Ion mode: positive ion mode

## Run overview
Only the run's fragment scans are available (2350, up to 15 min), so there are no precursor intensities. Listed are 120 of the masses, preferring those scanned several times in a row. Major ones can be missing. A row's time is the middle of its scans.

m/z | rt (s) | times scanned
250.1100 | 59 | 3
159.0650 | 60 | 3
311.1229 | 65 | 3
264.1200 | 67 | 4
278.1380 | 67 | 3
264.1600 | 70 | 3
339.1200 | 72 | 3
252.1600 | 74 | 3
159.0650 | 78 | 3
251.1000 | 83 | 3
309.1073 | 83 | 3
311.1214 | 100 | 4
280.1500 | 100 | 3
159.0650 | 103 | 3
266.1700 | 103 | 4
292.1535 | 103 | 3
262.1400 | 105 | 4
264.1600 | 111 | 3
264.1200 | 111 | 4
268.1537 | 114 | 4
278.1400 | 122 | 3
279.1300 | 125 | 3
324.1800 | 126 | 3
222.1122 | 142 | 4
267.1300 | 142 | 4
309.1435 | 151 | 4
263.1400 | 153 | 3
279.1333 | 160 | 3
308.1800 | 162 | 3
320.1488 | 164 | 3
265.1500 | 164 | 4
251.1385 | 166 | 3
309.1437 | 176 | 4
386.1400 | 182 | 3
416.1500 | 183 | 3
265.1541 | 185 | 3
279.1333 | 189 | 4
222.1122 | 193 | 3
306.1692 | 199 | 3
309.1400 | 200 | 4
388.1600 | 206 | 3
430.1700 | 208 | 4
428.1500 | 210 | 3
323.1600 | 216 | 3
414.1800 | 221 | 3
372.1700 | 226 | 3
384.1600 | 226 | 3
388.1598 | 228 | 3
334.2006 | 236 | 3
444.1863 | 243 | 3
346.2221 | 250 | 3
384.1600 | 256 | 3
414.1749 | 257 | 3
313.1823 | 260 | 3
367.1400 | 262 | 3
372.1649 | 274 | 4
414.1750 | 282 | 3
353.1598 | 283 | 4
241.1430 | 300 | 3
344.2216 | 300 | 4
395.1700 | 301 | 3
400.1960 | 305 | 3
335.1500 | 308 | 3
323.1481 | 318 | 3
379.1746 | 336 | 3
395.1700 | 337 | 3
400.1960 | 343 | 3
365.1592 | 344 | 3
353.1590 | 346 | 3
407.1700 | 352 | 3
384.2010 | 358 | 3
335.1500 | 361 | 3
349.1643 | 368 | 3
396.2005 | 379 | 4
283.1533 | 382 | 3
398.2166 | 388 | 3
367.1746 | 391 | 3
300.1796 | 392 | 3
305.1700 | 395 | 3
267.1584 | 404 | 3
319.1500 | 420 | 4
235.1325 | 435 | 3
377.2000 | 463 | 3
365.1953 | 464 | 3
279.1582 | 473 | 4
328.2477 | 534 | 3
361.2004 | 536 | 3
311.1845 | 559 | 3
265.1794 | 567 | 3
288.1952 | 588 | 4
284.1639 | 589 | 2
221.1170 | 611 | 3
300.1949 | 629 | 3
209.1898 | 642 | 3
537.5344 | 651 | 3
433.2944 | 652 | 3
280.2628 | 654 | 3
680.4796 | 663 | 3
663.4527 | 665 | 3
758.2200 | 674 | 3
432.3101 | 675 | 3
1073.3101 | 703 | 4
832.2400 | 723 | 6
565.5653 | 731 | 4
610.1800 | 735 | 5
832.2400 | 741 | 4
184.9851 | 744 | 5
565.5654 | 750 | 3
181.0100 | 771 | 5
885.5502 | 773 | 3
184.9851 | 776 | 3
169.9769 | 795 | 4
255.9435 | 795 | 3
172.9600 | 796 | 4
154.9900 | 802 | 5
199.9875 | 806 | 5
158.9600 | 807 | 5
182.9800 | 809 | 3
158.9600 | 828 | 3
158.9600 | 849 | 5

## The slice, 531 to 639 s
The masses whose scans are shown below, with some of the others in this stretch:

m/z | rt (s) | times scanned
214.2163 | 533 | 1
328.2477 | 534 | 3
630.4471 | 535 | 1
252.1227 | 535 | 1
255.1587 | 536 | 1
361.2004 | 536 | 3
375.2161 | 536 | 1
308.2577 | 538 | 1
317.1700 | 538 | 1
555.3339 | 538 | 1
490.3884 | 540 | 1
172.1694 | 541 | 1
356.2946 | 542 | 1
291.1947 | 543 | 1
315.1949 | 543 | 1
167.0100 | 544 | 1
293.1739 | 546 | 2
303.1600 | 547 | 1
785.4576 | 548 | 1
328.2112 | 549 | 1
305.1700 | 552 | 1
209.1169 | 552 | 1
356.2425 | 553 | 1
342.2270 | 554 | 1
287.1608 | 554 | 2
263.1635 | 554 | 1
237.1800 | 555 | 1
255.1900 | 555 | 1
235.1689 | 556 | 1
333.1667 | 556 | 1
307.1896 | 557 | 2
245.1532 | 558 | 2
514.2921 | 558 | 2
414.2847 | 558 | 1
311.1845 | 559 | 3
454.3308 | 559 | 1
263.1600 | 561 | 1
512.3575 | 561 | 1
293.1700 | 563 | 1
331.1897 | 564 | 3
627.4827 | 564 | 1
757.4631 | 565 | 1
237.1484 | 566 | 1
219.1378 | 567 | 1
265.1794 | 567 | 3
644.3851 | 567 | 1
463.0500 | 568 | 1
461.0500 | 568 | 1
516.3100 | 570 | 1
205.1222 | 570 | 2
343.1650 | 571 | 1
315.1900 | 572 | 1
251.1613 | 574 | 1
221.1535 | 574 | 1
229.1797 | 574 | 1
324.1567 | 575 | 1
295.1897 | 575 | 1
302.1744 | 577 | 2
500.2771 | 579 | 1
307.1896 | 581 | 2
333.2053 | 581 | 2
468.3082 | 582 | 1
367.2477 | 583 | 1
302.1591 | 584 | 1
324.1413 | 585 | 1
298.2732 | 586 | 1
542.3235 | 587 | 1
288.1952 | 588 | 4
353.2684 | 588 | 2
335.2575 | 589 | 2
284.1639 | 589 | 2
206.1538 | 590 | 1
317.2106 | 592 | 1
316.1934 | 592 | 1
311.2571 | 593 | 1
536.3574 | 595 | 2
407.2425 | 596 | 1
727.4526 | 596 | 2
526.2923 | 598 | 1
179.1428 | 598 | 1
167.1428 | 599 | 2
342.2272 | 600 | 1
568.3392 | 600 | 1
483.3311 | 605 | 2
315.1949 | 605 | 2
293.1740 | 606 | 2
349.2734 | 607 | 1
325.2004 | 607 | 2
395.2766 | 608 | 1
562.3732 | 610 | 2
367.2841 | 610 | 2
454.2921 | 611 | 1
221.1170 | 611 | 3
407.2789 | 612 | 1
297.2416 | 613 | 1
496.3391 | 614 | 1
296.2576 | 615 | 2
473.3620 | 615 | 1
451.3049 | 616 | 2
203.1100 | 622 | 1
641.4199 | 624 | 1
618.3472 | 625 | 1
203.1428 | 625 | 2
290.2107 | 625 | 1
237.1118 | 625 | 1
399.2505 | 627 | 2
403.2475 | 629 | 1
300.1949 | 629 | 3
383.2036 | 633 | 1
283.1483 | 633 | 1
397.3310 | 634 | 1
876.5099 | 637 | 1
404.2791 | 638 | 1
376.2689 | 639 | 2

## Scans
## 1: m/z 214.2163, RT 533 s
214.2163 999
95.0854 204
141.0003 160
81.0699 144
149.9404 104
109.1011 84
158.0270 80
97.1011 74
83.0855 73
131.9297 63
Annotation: Small ions: 97.1011 C7H13+, 83.0855 C6H11+.

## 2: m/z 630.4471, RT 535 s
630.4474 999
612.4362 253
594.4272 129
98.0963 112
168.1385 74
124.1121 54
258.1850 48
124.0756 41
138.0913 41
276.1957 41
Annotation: Small ions: 168.1385 C10H18NO+, 138.0913 C8H12NO+, 124.1121 C8H14N+, 98.0963 C6H12N+.

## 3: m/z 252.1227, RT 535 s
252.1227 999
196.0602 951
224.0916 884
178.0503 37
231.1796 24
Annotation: No confident match or formula.

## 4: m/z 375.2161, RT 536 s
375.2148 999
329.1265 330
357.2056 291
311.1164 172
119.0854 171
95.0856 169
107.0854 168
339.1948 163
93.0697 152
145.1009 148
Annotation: Small ions: 119.0854 C9H11+, 107.0854 C8H11+, 95.0856 C7H11+, 93.0697 C7H9+.

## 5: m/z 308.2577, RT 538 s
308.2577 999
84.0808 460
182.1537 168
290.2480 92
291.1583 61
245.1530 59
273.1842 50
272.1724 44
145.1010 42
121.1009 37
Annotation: Small ions: 121.1009 C9H13+, 84.0808 C5H10N+. Often a marker: 84.0808 (lysine or pipecolate immonium); isomers are possible.

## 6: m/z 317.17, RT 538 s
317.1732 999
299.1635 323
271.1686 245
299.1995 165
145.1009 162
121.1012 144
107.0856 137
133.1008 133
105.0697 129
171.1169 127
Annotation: Small ions: 171.1169 C13H15+, 121.1012 C9H13+, 107.0856 C8H11+, 105.0697 C8H9+.

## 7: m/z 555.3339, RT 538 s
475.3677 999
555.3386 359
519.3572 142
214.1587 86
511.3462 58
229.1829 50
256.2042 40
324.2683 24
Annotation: No annotation.

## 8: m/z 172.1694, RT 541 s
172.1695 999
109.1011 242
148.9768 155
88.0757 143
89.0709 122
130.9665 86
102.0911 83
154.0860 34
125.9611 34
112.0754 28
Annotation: Small ions: 88.0757 C4H10NO+.

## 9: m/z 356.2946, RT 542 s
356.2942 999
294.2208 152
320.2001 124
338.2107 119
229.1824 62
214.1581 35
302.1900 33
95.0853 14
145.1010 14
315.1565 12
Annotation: Small ions: 95.0853 C7H11+.

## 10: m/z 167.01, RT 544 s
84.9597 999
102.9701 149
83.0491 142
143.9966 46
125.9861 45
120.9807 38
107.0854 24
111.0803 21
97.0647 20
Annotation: Probably not a sample metabolite as such: calcium adduct ion, CaC3H8N2O2Na+. (p = 0.86)

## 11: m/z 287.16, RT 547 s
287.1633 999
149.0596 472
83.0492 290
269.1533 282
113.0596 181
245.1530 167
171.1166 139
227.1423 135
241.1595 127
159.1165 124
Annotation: Small ions: 159.1165 C12H15+, 83.0492 C5H7O+.

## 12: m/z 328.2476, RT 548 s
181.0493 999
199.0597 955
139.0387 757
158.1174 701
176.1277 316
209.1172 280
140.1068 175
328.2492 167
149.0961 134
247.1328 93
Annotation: Unassigned.

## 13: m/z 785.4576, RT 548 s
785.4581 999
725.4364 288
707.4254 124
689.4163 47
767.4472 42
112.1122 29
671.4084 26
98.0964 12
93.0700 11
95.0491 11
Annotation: Small ions: 112.1122 C7H14N+.

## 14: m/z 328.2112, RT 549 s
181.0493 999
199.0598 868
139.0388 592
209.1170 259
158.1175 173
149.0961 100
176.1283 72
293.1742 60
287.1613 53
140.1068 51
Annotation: Small ions: 158.1175 C8H16NO2+, 149.0961 C10H13O+.

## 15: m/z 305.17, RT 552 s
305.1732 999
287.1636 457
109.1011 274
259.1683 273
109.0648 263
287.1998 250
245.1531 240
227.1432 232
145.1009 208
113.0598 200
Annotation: Small ions: 113.0598 C6H9O2+, 109.1011 C8H13+, 109.0648 C7H9O+.

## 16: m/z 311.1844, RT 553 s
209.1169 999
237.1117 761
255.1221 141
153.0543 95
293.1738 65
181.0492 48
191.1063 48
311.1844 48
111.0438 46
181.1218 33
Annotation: Neutral formula C18H26NO2 ([M+Na]+); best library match pranolium, SMILES CC(C)[N+](C)(C)CC(O)COc1cccc2ccccc12.
Peaks:
111.0438 C6H7O2+
181.1218 C11H17O2+
191.1063 C12H15O2+
209.1169 C13H16NNa+•
237.1117 C14H16NNaO+•
255.1221 C14H18NNaO2+•
311.1844 C18H26NNaO2+ precursor

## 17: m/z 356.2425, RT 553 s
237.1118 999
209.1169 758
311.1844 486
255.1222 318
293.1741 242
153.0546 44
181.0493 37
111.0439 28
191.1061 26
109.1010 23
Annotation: Not annotated.

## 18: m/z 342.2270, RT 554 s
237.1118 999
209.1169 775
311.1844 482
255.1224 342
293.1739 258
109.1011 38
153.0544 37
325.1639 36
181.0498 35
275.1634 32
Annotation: No annotation.

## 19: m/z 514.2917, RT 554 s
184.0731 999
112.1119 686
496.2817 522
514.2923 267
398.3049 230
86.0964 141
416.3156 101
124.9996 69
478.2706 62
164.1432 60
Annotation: Lipid: LPC 18:5 (C26H44NO7P, [M+H]+).
Peaks:
86.0964 C5H12N+
112.1119 C7H14N+
124.9996 C2H6O4P+
164.1432 C11H18N+
184.0731 C5H15NO4P+
416.3156 C26H42NO3+ loss of H3PO4
478.2706 C26H41NO5P+ loss of 2 H2O
496.2817 C26H43NO6P+ loss of H2O
514.2923 C26H45NO7P+ precursor

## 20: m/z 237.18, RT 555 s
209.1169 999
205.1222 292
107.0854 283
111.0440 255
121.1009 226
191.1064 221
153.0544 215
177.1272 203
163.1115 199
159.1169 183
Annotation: Not annotated.

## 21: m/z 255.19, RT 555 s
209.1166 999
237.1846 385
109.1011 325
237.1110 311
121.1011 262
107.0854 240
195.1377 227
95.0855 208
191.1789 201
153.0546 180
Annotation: Small ions: 121.1011 C9H13+, 109.1011 C8H13+, 107.0854 C8H11+, 95.0855 C7H11+.

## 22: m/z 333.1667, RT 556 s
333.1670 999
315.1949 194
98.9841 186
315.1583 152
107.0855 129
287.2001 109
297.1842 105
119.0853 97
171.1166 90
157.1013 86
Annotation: Small ions: 171.1166 C13H15+, 157.1013 C12H13+, 119.0853 C9H11+, 107.0855 C8H11+.

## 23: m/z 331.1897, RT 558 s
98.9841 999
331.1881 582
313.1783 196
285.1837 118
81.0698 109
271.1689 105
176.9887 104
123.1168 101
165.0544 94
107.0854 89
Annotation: Small ions: 123.1168 C9H15+, 107.0854 C8H11+, 81.0698 C6H9+.

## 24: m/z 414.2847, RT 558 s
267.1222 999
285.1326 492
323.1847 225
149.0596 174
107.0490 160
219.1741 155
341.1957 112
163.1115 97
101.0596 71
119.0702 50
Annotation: No confident match or formula.

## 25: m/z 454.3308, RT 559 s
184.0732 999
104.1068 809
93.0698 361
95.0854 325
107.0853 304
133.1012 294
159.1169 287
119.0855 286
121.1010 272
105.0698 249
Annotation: Small ions: 159.1169 C12H15+, 121.1010 C9H13+, 119.0855 C9H11+, 107.0853 C8H11+, 105.0698 C8H9+, 104.1068 C5H14NO+, 95.0854 C7H11+, 93.0698 C7H9+. Often a marker: 104.1068 (choline); isomers are possible.

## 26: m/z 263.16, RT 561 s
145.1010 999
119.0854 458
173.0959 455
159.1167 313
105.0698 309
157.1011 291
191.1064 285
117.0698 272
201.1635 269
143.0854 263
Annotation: Unknown.

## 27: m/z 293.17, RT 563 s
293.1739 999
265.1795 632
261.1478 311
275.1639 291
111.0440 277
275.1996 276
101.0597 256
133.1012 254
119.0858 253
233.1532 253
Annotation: Small ions: 119.0858 C9H11+.

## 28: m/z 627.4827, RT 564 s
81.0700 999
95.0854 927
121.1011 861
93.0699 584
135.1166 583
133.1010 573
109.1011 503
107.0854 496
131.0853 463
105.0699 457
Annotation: Small ions: 135.1166 C10H15+, 131.0853 C10H11+, 121.1011 C9H13+, 109.1011 C8H13+, 107.0854 C8H11+, 105.0699 C8H9+, 95.0854 C7H11+, 93.0699 C7H9+, 81.0700 C6H9+.

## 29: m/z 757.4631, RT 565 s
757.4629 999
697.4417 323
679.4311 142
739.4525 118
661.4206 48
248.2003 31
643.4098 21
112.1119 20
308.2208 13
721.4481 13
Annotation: Small ions: 112.1119 C7H14N+.

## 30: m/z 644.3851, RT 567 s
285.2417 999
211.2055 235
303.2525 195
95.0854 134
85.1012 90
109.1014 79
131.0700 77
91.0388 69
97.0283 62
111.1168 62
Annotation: Small ions: 111.1168 C8H15+, 109.1014 C8H13+, 95.0854 C7H11+, 91.0388 C3H7O3+, 85.1012 C6H13+.

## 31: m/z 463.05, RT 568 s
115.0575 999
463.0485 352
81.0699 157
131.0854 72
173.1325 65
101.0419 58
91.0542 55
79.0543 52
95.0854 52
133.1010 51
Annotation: Small ions: 173.1325 C13H17+, 131.0854 C10H11+, 95.0854 C7H11+, 91.0542 C7H7+, 81.0699 C6H9+, 79.0543 C6H7+.

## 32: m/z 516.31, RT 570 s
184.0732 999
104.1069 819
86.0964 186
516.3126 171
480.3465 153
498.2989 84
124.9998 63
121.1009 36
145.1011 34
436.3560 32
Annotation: Level 3: LPC 18:4 | C26H46NO7P | [M+H]+.
Peaks:
86.0964 C5H12N+
104.1069 C5H14NO+
124.9998 C2H6O4P+
184.0732 C5H15NO4P+
498.2989 C26H45NO6P+ loss of H2O
516.3126 C26H47NO7P+ precursor

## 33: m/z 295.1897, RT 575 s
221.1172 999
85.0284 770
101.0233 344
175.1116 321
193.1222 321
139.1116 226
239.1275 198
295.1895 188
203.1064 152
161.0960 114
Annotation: [M+H]+ of C17H26O4. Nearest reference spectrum 6-Gingerol, CCCCCC(O)CC(=O)CCc1ccc(O)c(OC)c1; the fit is partial, so an isomer is as likely.
Peaks:
85.0284 C4H5O2+
101.0233 C4H5O3+
139.1116 C9H15O+
175.1116 C12H15O+
193.1222 C12H17O2+
221.1172 C13H17O3+ loss of C4H10O
239.1275 C13H19O4+ loss of C4H8
295.1895 C17H27O4+ precursor

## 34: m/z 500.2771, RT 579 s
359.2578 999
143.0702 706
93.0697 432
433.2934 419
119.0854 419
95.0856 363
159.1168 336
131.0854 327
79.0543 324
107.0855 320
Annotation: [M+H]+ of LPE 20:5, C25H42NO7P (rule-based lipid annotation).
Peaks:
79.0543 C6H7+
93.0697 C7H9+
95.0856 C7H11+
107.0855 C8H11+
119.0854 C9H11+
131.0854 C10H11+
143.0702 C7H11O3+
159.1168 C12H15+
359.2578 C23H35O3+

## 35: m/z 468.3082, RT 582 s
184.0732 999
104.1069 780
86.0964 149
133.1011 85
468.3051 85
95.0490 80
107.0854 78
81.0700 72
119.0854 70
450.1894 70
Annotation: Level 3: LPC 14:0 | C22H46NO7P | [M+H]+.
Peaks:
81.0700 C6H9+
86.0964 C5H12N+
95.0490 C6H7O+
104.1069 C5H14NO+
107.0854 C8H11+
119.0854 C9H11+
184.0732 C5H15NO4P+
468.3051 C22H47NO7P+ precursor

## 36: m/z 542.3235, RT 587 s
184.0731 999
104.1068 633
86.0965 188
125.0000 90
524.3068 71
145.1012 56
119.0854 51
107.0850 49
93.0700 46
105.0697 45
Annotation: [M+H]+ of LPC 20:5, C28H48NO7P (rule-based lipid annotation).
Peaks:
86.0965 C5H12N+
93.0700 C7H9+
104.1068 C5H14NO+
105.0697 C8H9+
107.0850 C8H11+
119.0854 C9H11+
125.0000 C2H6O4P+
184.0731 C5H15NO4P+

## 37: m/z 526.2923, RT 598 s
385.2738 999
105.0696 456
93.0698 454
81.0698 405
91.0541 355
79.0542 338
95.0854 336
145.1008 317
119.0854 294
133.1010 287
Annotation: Level 3: LPE 22:6 | C27H44NO7P | [M+H]+.
Peaks:
79.0542 C6H7+
81.0698 C6H9+
91.0541 C7H7+
93.0698 C7H9+
95.0854 C7H11+
105.0696 C8H9+
119.0854 C9H11+
385.2738 C25H37O3+

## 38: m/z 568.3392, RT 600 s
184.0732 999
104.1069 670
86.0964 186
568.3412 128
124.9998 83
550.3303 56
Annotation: Fragments are those of a lysophosphatidylcholine. Mass fits LPC 22:6, C30H50NO7P, as [M+H]+. The chain is known only by its carbons and double bonds.
Peaks:
86.0964 C5H12N+
104.1069 C5H14NO+
124.9998 C2H6O4P+
184.0732 C5H15NO4P+
550.3303 C30H49NO6P+ loss of H2O
568.3412 C30H51NO7P+ precursor

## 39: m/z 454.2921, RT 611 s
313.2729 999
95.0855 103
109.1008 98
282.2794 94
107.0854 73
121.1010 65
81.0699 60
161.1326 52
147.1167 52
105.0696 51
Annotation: Fragments are those of a lysophosphatidylethanolamine. Mass fits LPE 16:0, C21H44NO7P, as [M+H]+. Branching and the place of the chain on the backbone are not determined.
Peaks:
81.0699 C6H9+
95.0855 C7H11+
105.0696 C8H9+
107.0854 C8H11+
109.1008 C8H13+
121.1010 C9H13+
147.1167 C11H15+
161.1326 C12H17+
282.2794 C18H36NO+
313.2729 C19H37O3+

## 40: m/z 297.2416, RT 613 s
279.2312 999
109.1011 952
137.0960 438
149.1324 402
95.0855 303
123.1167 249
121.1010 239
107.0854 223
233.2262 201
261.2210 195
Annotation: Level 3: C18H32O3 | [M+H]+ | FA 18:2;O or isomer. The places of the oxygens and of any double bond are not determined.
Peaks:
95.0855 C7H11+
107.0854 C8H11+
109.1011 C8H13+
121.1010 C9H13+
123.1167 C9H15+
149.1324 C11H17+
233.2262 C17H29+ loss of CH2O2 + H2O
261.2210 C18H29O+ loss of 2 H2O
279.2312 C18H31O2+ loss of H2O

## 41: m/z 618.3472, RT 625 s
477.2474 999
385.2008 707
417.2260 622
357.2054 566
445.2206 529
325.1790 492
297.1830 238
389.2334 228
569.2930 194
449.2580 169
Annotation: No annotation.

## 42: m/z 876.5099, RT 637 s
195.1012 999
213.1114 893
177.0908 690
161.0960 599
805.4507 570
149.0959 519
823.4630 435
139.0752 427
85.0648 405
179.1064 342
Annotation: Not annotated.

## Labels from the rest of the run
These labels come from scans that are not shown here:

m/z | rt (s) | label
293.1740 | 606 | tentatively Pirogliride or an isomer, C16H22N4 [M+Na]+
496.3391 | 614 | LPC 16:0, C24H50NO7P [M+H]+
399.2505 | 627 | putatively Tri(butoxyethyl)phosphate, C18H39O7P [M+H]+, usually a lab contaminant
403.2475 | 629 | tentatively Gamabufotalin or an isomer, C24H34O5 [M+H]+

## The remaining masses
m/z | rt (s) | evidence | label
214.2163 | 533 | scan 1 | no label
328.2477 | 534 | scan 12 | no label
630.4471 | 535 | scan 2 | no label
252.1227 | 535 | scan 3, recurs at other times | no label (perhaps background, or a peak's tail)
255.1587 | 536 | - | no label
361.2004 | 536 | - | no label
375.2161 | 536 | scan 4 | no label
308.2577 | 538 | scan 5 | no label
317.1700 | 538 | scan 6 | no label
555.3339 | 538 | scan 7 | no label
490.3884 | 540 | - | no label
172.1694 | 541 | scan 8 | no label
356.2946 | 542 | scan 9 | no label
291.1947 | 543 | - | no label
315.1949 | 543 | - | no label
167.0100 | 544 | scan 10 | probably a calcium adduct ion
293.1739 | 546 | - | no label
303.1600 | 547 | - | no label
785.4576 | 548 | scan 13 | no label
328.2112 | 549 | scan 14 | no label
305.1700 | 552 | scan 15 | no label
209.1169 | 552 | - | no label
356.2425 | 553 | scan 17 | no label
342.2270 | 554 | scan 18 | no label
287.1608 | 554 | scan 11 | no label
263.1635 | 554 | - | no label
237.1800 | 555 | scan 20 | no label
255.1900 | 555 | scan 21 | no label
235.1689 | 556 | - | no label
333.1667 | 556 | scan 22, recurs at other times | no label (perhaps background, or a peak's tail)
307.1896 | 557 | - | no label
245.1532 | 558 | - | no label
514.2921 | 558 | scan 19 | LPC 18:5, C26H44NO7P [M+H]+
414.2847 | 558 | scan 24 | no label
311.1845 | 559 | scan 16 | putatively pranolium, C18H26NO2 [M+Na]+
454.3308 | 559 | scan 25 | no label
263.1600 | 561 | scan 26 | no label
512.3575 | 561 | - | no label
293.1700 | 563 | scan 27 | no label
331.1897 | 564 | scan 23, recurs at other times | no label (perhaps background, or a peak's tail)
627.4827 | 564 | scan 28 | no label
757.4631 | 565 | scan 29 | no label
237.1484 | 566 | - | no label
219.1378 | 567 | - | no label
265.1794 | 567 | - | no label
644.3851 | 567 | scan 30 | no label
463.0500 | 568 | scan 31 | no label
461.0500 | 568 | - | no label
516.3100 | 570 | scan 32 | LPC 18:4, C26H46NO7P [M+H]+
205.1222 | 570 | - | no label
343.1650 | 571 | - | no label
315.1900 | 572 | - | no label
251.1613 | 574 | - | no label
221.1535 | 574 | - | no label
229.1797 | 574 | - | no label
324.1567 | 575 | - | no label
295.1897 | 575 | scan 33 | tentatively 6-Gingerol or an isomer, C17H26O4 [M+H]+
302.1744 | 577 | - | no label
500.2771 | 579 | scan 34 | LPE 20:5, C25H42NO7P [M+H]+
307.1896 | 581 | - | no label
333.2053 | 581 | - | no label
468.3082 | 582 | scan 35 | LPC 14:0, C22H46NO7P [M+H]+
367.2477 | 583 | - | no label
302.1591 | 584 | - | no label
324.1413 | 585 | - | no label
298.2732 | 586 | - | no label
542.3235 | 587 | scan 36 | LPC 20:5, C28H48NO7P [M+H]+
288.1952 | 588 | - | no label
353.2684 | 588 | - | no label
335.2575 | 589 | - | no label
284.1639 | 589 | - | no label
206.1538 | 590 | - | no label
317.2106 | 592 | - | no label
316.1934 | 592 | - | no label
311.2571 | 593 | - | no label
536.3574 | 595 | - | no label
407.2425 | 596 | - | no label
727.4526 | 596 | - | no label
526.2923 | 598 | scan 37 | LPE 22:6, C27H44NO7P [M+H]+
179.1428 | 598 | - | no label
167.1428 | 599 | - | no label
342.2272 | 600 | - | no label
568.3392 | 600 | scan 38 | LPC 22:6, C30H50NO7P [M+H]+
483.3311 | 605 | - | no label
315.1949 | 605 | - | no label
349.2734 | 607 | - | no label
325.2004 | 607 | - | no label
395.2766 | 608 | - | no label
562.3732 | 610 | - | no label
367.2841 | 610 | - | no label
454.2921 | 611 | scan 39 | LPE 16:0, C21H44NO7P [M+H]+
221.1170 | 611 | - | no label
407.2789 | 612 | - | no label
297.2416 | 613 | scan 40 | tentatively FA 18:2;O or an isomer, C18H32O3 [M+H]+
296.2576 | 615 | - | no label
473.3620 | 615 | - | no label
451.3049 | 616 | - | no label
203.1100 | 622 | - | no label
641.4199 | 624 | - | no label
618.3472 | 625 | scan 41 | no label
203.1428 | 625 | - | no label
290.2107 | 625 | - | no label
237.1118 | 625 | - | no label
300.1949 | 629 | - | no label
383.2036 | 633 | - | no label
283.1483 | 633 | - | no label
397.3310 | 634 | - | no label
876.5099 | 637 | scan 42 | no label
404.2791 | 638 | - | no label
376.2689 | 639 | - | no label